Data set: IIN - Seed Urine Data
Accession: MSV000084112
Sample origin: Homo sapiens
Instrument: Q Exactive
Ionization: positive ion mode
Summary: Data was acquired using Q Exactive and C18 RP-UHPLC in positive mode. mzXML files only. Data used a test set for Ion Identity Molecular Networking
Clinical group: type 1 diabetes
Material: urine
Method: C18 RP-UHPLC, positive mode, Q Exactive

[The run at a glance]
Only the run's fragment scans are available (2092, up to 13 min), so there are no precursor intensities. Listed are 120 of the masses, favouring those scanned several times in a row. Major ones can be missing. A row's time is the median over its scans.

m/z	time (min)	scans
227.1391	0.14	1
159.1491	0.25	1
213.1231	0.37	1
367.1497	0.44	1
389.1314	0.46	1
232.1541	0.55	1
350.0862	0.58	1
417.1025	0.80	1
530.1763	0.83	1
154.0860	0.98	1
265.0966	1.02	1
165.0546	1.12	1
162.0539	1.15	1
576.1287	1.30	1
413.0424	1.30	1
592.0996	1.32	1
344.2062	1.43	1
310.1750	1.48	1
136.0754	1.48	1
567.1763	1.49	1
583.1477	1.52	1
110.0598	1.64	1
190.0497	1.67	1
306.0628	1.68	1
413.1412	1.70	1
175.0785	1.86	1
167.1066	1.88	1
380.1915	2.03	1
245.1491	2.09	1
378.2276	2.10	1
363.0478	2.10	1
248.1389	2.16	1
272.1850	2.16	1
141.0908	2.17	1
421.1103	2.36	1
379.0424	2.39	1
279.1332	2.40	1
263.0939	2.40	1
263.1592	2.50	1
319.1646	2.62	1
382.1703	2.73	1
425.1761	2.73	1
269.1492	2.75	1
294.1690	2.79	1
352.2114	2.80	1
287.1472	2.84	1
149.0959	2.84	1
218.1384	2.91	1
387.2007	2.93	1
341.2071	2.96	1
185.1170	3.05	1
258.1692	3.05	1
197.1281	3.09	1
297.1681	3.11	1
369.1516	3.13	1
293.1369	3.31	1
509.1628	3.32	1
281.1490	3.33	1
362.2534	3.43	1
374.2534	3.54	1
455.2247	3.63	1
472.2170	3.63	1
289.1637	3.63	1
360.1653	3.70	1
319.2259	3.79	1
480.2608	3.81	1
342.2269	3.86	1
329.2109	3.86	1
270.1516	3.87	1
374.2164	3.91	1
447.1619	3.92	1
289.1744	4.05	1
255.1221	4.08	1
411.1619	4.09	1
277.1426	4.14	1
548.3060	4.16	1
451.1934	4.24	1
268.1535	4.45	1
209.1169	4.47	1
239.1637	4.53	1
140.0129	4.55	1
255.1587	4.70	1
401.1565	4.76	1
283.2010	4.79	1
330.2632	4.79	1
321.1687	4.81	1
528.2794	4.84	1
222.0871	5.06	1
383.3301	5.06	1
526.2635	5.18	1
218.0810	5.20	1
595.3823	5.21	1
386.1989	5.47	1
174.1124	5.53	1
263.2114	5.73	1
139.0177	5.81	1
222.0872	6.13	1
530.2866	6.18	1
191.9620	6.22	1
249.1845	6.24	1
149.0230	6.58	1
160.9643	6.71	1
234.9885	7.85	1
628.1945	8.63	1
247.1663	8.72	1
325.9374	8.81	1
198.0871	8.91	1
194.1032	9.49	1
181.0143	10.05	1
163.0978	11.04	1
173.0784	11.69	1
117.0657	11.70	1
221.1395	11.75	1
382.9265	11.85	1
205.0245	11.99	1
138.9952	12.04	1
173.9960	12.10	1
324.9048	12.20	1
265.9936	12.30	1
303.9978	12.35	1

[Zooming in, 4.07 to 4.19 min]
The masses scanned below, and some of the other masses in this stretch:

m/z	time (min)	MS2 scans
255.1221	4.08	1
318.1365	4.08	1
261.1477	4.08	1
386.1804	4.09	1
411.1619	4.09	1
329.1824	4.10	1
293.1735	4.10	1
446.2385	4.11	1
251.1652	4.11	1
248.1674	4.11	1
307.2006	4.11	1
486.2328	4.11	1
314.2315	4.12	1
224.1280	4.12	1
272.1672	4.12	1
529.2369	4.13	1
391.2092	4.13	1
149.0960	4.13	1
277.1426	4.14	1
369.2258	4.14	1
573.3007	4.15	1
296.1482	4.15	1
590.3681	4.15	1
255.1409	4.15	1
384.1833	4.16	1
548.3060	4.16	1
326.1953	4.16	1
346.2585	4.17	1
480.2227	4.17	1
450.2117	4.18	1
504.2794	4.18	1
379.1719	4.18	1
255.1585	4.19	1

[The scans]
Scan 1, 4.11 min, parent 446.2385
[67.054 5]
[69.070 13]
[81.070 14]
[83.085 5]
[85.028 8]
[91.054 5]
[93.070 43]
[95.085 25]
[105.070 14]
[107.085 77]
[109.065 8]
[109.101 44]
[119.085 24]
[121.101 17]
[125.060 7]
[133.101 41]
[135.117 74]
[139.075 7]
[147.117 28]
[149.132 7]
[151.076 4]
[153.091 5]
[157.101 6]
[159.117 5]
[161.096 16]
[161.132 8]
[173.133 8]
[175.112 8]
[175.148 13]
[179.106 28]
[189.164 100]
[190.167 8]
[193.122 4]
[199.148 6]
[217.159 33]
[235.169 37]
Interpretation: C21H36NO9+; most likely C21H32O9 as [M+NH4]+. No structure assigned.
Annotated peaks:
  67.054 = C5H7+
  69.070 = C5H9+
  81.070 = C6H9+
  83.085 = C6H11+
  85.028 = C4H5O2+
  91.054 = C7H7+
  93.070 = C7H9+
  95.085 = C7H11+
  105.070 = C8H9+
  107.085 = C8H11+
  109.065 = C7H9O+
  109.101 = C8H13+
  119.085 = C9H11+
  121.101 = C9H13+
  125.060 = C7H9O2+
  133.101 = C10H13+
  135.117 = C10H15+
  139.075 = C8H11O2+
  147.117 = C11H15+
  149.132 = C11H17+
  151.076 = C9H11O2+
  153.091 = C9H13O2+
  157.101 = C12H13+
  159.117 = C12H15+
  161.096 = C11H13O+
  161.132 = C12H17+
  173.133 = C13H17+
  175.112 = C12H15O+
  175.148 = C13H19+
  179.106 = C11H15O2+
  189.164 = C14H21+
  193.122 = C12H17O2+
  199.148 = C15H19+
  217.159 = C15H21O+
  235.169 = C15H23O2+

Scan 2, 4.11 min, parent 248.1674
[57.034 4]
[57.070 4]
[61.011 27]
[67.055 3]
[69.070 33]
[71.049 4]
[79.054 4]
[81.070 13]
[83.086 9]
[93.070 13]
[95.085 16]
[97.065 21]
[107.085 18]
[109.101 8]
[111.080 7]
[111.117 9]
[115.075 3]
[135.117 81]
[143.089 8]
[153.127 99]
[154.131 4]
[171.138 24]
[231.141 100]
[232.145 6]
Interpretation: Ion formula C12H26NO2S+; adduct and structure open.
Annotated peaks:
  61.011 = C2H5S+
  69.070 = C5H9+
  71.049 = C4H7O+
  81.070 = C6H9+
  83.086 = C6H11+
  93.070 = C7H9+
  95.085 = C7H11+
  97.065 = C6H9O+
  107.085 = C8H11+
  109.101 = C8H13+
  111.080 = C7H11O+
  111.117 = C8H15+
  135.117 = C10H15+
  143.089 = C8H15S+
  153.127 = C10H17O+
  171.138 = C10H19O2+
  231.141 = C12H23O2S+

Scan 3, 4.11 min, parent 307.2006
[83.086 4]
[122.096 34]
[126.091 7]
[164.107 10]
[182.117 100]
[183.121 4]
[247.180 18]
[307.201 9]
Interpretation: Tentative composition C17H27N2O3+.
Annotated peaks:
  83.086 = C6H11+
  122.096 = C8H12N+
  126.091 = C7H12NO+
  164.107 = C10H14NO+
  182.117 = C10H16NO2+
  247.180 = C15H23N2O+
  307.201 = precursor

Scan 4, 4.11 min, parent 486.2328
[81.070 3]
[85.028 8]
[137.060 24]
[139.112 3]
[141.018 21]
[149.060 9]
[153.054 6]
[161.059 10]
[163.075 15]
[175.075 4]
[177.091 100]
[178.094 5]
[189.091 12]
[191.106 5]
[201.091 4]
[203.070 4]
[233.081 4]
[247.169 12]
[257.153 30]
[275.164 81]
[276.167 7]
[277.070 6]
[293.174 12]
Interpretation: C23H36NO10+; most likely C23H32O10 as [M+NH4]+. No structure assigned.
Annotated peaks:
  85.028 = C4H5O2+
  137.060 = C8H9O2+
  141.018 = C6H5O4+
  149.060 = C9H9O2+
  153.054 = C8H9O3+
  161.059 = C10H9O2+
  163.075 = C10H11O2+
  177.091 = C11H13O2+
  189.091 = C12H13O2+
  191.106 = C12H15O2+
  201.091 = C13H13O2+
  203.070 = C12H11O3+
  233.081 = C13H13O4+
  247.169 = C16H23O2+
  257.153 = C17H21O2+
  275.164 = C17H23O3+
  293.174 = C17H25O4+

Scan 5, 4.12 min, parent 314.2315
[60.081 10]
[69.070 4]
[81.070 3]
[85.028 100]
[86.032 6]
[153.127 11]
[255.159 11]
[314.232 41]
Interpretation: [M+H]+ of CAR 10:1, C17H31NO4 (rule-based lipid annotation).
Annotated peaks:
  60.081 = C3H10N+
  69.070 = C5H9+
  85.028 = C4H5O2+
  153.127 = C10H17O+
  255.159 = C14H23O4+
  314.232 = precursor

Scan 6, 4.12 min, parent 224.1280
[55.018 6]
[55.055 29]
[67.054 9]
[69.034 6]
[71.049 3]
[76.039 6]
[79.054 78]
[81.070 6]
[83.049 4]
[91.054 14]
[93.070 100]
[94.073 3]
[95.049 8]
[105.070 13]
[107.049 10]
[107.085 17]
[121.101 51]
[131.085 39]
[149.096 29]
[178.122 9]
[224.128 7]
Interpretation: Ion formula C12H18NO3+; adduct and structure open.
Annotated peaks:
  55.018 = C3H3O+
  55.055 = C4H7+
  67.054 = C5H7+
  69.034 = C4H5O+
  76.039 = C2H6NO2+
  79.054 = C6H7+
  81.070 = C6H9+
  83.049 = C5H7O+
  91.054 = C7H7+
  93.070 = C7H9+
  95.049 = C6H7O+
  105.070 = C8H9+
  107.049 = C7H7O+
  107.085 = C8H11+
  121.101 = C9H13+
  131.085 = C10H11+
  149.096 = C10H13O+
  178.122 = C11H16NO+
  224.128 = precursor

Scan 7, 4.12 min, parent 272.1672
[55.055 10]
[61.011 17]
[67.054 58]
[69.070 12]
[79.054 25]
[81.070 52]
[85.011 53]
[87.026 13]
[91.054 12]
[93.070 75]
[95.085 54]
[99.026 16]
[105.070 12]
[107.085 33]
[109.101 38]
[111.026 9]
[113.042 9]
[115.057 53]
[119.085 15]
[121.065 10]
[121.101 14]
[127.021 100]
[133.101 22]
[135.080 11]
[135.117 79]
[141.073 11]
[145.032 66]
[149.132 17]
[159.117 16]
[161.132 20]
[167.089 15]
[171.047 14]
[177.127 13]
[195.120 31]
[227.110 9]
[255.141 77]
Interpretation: Ion formula C14H26NO2S+; adduct and structure open.
Annotated peaks:
  55.055 = C4H7+
  61.011 = C2H5S+
  67.054 = C5H7+
  69.070 = C5H9+
  79.054 = C6H7+
  81.070 = C6H9+
  85.011 = C4H5S+
  87.026 = C4H7S+
  91.054 = C7H7+
  93.070 = C7H9+
  95.085 = C7H11+
  99.026 = C5H7S+
  105.070 = C8H9+
  107.085 = C8H11+
  109.101 = C8H13+
  111.026 = C6H7S+
  113.042 = C6H9S+
  115.057 = C6H11S+
  119.085 = C9H11+
  121.065 = C8H9O+
  121.101 = C9H13+
  127.021 = C6H7OS+
  133.101 = C10H13+
  135.080 = C9H11O+
  135.117 = C10H15+
  141.073 = C8H13S+
  145.032 = C6H9O2S+
  149.132 = C11H17+
  159.117 = C12H15+
  161.132 = C12H17+
  167.089 = C10H15S+
  171.047 = C8H11O2S+
  177.127 = C12H17O+
  195.120 = C12H19S+
  227.110 = C12H19O2S+
  255.141 = C14H23O2S+

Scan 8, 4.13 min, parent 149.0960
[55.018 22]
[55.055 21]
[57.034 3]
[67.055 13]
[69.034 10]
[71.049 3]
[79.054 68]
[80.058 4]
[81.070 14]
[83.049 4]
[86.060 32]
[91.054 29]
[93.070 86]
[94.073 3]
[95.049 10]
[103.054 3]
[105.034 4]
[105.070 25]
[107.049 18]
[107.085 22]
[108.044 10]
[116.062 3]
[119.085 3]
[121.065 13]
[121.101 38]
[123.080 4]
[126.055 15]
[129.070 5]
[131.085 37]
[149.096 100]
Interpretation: Ion formula C10H13O+; adduct and structure open. Possibly formed in the source.
Annotated peaks:
  55.018 = C3H3O+
  55.055 = C4H7+
  67.055 = C5H7+
  69.034 = C4H5O+
  79.054 = C6H7+
  81.070 = C6H9+
  83.049 = C5H7O+
  91.054 = C7H7+
  93.070 = C7H9+
  95.049 = C6H7O+
  105.034 = C7H5O+
  105.070 = C8H9+
  107.049 = C7H7O+
  107.085 = C8H11+
  121.065 = C8H9O+
  121.101 = C9H13+
  123.080 = C8H11O+
  131.085 = C10H11+
  149.096 = precursor

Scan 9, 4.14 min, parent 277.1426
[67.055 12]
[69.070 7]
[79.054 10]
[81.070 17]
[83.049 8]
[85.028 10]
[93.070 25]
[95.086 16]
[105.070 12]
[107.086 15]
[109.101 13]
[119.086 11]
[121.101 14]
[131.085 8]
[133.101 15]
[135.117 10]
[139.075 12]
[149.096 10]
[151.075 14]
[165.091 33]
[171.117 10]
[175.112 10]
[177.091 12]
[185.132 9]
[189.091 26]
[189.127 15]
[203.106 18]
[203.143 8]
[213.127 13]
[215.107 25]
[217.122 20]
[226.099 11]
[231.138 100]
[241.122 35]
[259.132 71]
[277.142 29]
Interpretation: C16H21O4+; most likely C16H20O4 as [M+H]+. No structure assigned.
Annotated peaks:
  67.055 = C5H7+
  69.070 = C5H9+
  79.054 = C6H7+
  81.070 = C6H9+
  83.049 = C5H7O+
  85.028 = C4H5O2+
  93.070 = C7H9+
  95.086 = C7H11+
  105.070 = C8H9+
  107.086 = C8H11+
  109.101 = C8H13+
  119.086 = C9H11+
  121.101 = C9H13+
  131.085 = C10H11+
  133.101 = C10H13+
  135.117 = C10H15+
  139.075 = C8H11O2+
  149.096 = C10H13O+
  151.075 = C9H11O2+
  165.091 = C10H13O2+
  171.117 = C13H15+
  175.112 = C12H15O+
  177.091 = C11H13O2+
  185.132 = C14H17+
  189.091 = C12H13O2+
  189.127 = C13H17O+
  203.106 = C13H15O2+
  203.143 = C14H19O+
  213.127 = C15H17O+
  215.107 = C14H15O2+
  217.122 = C14H17O2+
  226.099 = C15H14O2+•
  231.138 = C15H19O2+
  241.122 = C16H17O2+
  259.132 = C16H19O3+
  277.142 = precursor
Candidates, with the chance of each:
  CC1=C(C)C(=O)C(CCC2(C)CCC(=O)O2)=C(C)C1=O as [M+H]+: 21%
  CC(=CCC1=C(C)C(=O)C(C)=C(C)C1=O)CCC(=O)O as [M+H]+: 16%
  Tocopheronic acid, CC1=C(C)C(=O)C(CCC(C)(O)CCC(=O)O)=C(C)C1=O as [M+H-H2O]+: 7%
  none of these: 56%

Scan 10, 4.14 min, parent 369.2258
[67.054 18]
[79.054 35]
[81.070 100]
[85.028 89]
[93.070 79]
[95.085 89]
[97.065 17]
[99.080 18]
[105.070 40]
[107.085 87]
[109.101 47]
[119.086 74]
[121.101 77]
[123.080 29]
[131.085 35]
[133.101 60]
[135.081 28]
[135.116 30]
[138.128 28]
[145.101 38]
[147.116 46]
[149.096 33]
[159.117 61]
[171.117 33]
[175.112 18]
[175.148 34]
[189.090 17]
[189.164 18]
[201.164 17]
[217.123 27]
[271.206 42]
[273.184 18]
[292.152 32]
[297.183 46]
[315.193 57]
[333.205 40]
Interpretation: Tentative composition C20H33O6+.
Annotated peaks:
  67.054 = C5H7+
  79.054 = C6H7+
  81.070 = C6H9+
  85.028 = C4H5O2+
  93.070 = C7H9+
  95.085 = C7H11+
  97.065 = C6H9O+
  99.080 = C6H11O+
  105.070 = C8H9+
  107.085 = C8H11+
  109.101 = C8H13+
  119.086 = C9H11+
  121.101 = C9H13+
  123.080 = C8H11O+
  131.085 = C10H11+
  133.101 = C10H13+
  135.081 = C9H11O+
  135.116 = C10H15+
  145.101 = C11H13+
  147.116 = C11H15+
  149.096 = C10H13O+
  159.117 = C12H15+
  171.117 = C13H15+
  175.112 = C12H15O+
  175.148 = C13H19+
  189.090 = C12H13O2+
  189.164 = C14H21+
  201.164 = C15H21+
  271.206 = C19H27O+
  273.184 = C18H25O2+
  333.205 = C20H29O4+

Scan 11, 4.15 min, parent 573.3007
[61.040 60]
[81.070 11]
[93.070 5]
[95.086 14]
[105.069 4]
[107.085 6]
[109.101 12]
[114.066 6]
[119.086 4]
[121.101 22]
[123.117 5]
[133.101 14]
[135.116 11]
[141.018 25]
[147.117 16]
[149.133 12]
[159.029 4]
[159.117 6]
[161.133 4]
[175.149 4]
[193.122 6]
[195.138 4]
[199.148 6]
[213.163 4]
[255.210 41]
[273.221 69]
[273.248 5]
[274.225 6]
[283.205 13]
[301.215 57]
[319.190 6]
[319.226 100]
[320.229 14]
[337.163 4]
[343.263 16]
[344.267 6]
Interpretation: Formula candidates: C27H45N2O11+ 0.44. Small ions: 159.117 C12H15+, 149.133 C11H17+, 147.117 C11H15+, 135.116 C10H15+, 133.101 C10H13+, 123.117 C9H15+, 121.101 C9H13+, 114.066 C4H8N3O+, 109.101 C8H13+, 107.085 C8H11+, 95.086 C7H11+, 93.070 C7H9+, 81.070 C6H9+.

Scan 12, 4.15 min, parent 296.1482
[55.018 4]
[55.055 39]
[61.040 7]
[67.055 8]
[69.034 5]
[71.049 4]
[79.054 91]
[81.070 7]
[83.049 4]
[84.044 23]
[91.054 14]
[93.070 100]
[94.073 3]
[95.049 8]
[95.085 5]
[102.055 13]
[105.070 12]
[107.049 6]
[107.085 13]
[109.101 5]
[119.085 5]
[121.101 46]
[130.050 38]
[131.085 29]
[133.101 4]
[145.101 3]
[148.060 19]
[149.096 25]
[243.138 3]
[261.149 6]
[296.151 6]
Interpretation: C15H22NO5+; most likely C15H21NO5 as [M+H]+. No structure assigned.
Annotated peaks:
  55.018 = C3H3O+
  55.055 = C4H7+
  67.055 = C5H7+
  69.034 = C4H5O+
  79.054 = C6H7+
  81.070 = C6H9+
  83.049 = C5H7O+
  84.044 = C4H6NO+
  91.054 = C7H7+
  93.070 = C7H9+
  95.049 = C6H7O+
  95.085 = C7H11+
  102.055 = C4H8NO2+
  105.070 = C8H9+
  107.049 = C7H7O+
  107.085 = C8H11+
  109.101 = C8H13+
  119.085 = C9H11+
  121.101 = C9H13+
  130.050 = C5H8NO3+
  131.085 = C10H11+
  148.060 = C5H10NO4+
  149.096 = C10H13O+
  296.151 = precursor

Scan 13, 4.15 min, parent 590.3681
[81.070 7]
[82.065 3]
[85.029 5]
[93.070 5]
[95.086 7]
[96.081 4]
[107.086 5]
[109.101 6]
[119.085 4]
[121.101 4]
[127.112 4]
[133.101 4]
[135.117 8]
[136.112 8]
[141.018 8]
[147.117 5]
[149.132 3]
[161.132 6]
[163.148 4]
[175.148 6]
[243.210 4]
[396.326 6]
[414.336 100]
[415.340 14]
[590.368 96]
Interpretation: C33H52NO8+; most likely C33H51NO8 as [M+H]+. No structure assigned. Likely class: Steroids and steroid derivatives.
Annotated peaks:
  81.070 = C6H9+
  85.029 = C4H5O2+
  93.070 = C7H9+
  95.086 = C7H11+
  107.086 = C8H11+
  109.101 = C8H13+
  119.085 = C9H11+
  127.112 = C8H15O+
  133.101 = C10H13+
  135.117 = C10H15+
  136.112 = C9H14N+
  141.018 = C6H5O4+
  147.117 = C11H15+
  161.132 = C12H17+
  175.148 = C13H19+
  396.326 = C27H42NO+
  414.336 = C27H44NO2+
  590.368 = precursor

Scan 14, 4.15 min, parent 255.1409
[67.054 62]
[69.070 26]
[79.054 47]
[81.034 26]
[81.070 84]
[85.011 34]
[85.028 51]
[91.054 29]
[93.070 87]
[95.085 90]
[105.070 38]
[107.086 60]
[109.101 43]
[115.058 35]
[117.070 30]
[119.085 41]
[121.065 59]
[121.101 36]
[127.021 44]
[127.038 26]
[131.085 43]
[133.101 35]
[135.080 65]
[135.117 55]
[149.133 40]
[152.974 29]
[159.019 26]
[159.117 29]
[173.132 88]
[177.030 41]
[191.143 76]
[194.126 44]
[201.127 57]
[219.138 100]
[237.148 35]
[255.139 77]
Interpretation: Formula candidates: C14H23O2S+ 0.78. If C14H23O2S+: fragment formulas: 219.138 C14H19O2+, 201.127 C14H17O+, 191.143 C13H19O+, 173.132 C13H17+, 159.117 C12H15+, 149.133 C11H17+, 135.117 C10H15+, 135.080 C9H11O+, 133.101 C10H13+, 131.085 C10H11+, 127.021 C6H7OS+, 121.101 C9H13+, 121.065 C8H9O+, 119.085 C9H11+, 117.070 C9H9+, 115.058 C6H11S+, 109.101 C8H13+, 107.086 C8H11+, 105.070 C8H9+, 95.085 C7H11+, 93.070 C7H9+, 91.054 C7H7+, 85.028 C4H5O2+, 85.011 C4H5S+, 81.070 C6H9+, 81.034 C5H5O+, 79.054 C6H7+, 69.070 C5H9+, 67.054 C5H7+.

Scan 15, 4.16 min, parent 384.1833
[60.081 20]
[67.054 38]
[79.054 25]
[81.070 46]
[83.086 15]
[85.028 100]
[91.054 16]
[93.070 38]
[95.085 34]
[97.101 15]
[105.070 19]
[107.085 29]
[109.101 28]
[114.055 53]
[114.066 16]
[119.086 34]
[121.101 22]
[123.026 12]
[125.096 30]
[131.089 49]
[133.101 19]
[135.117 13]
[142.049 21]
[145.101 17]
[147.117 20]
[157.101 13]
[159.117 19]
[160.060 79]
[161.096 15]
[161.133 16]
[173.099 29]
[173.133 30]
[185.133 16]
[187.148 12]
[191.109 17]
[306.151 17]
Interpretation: Tentative composition C19H30NO5S+. Another ion of the same compound would help confirm this.
Annotated peaks:
  60.081 = C3H10N+
  67.054 = C5H7+
  79.054 = C6H7+
  81.070 = C6H9+
  83.086 = C6H11+
  85.028 = C4H5O2+
  91.054 = C7H7+
  93.070 = C7H9+
  95.085 = C7H11+
  97.101 = C7H13+
  105.070 = C8H9+
  107.085 = C8H11+
  109.101 = C8H13+
  114.055 = C5H8NO2+
  119.086 = C9H11+
  121.101 = C9H13+
  123.026 = C7H7S+
  125.096 = C8H13O+
  131.089 = C7H15S+
  133.101 = C10H13+
  135.117 = C10H15+
  142.049 = C6H8NO3+
  145.101 = C11H13+
  147.117 = C11H15+
  157.101 = C12H13+
  159.117 = C12H15+
  160.060 = C6H10NO4+
  161.096 = C11H13O+
  161.133 = C12H17+
  173.099 = C9H17OS+
  173.133 = C13H17+
  185.133 = C14H17+
  187.148 = C14H19+
  306.151 = C17H24NO2S+

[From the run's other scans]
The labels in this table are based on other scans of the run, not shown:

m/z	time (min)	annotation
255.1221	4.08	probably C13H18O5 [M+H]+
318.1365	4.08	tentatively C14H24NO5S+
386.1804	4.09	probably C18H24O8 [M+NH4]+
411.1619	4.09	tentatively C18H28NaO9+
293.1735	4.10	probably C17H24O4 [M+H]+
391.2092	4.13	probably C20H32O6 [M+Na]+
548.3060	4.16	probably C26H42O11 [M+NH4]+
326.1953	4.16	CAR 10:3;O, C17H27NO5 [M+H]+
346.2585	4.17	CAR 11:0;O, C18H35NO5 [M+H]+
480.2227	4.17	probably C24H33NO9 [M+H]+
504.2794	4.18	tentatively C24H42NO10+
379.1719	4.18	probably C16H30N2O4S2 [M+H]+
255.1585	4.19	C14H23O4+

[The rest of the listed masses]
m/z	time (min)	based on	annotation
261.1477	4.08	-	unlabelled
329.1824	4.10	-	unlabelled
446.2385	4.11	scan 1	probably C21H32O9 [M+NH4]+
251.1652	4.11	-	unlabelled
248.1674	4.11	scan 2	C12H26NO2S+
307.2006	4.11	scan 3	tentatively C17H27N2O3+
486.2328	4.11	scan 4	probably C23H32O10 [M+NH4]+
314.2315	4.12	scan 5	CAR 10:1, C17H31NO4 [M+H]+
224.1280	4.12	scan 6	C12H18NO3+
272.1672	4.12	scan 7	C14H26NO2S+
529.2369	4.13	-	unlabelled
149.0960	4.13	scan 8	C10H13O+
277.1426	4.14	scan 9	probably C16H20O4 [M+H]+
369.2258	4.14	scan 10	tentatively C20H33O6+
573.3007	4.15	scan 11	unlabelled
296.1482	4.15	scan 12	probably C15H21NO5 [M+H]+
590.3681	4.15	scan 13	probably C33H51NO8 [M+H]+
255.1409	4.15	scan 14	unlabelled
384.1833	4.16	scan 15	tentatively C19H30NO5S+
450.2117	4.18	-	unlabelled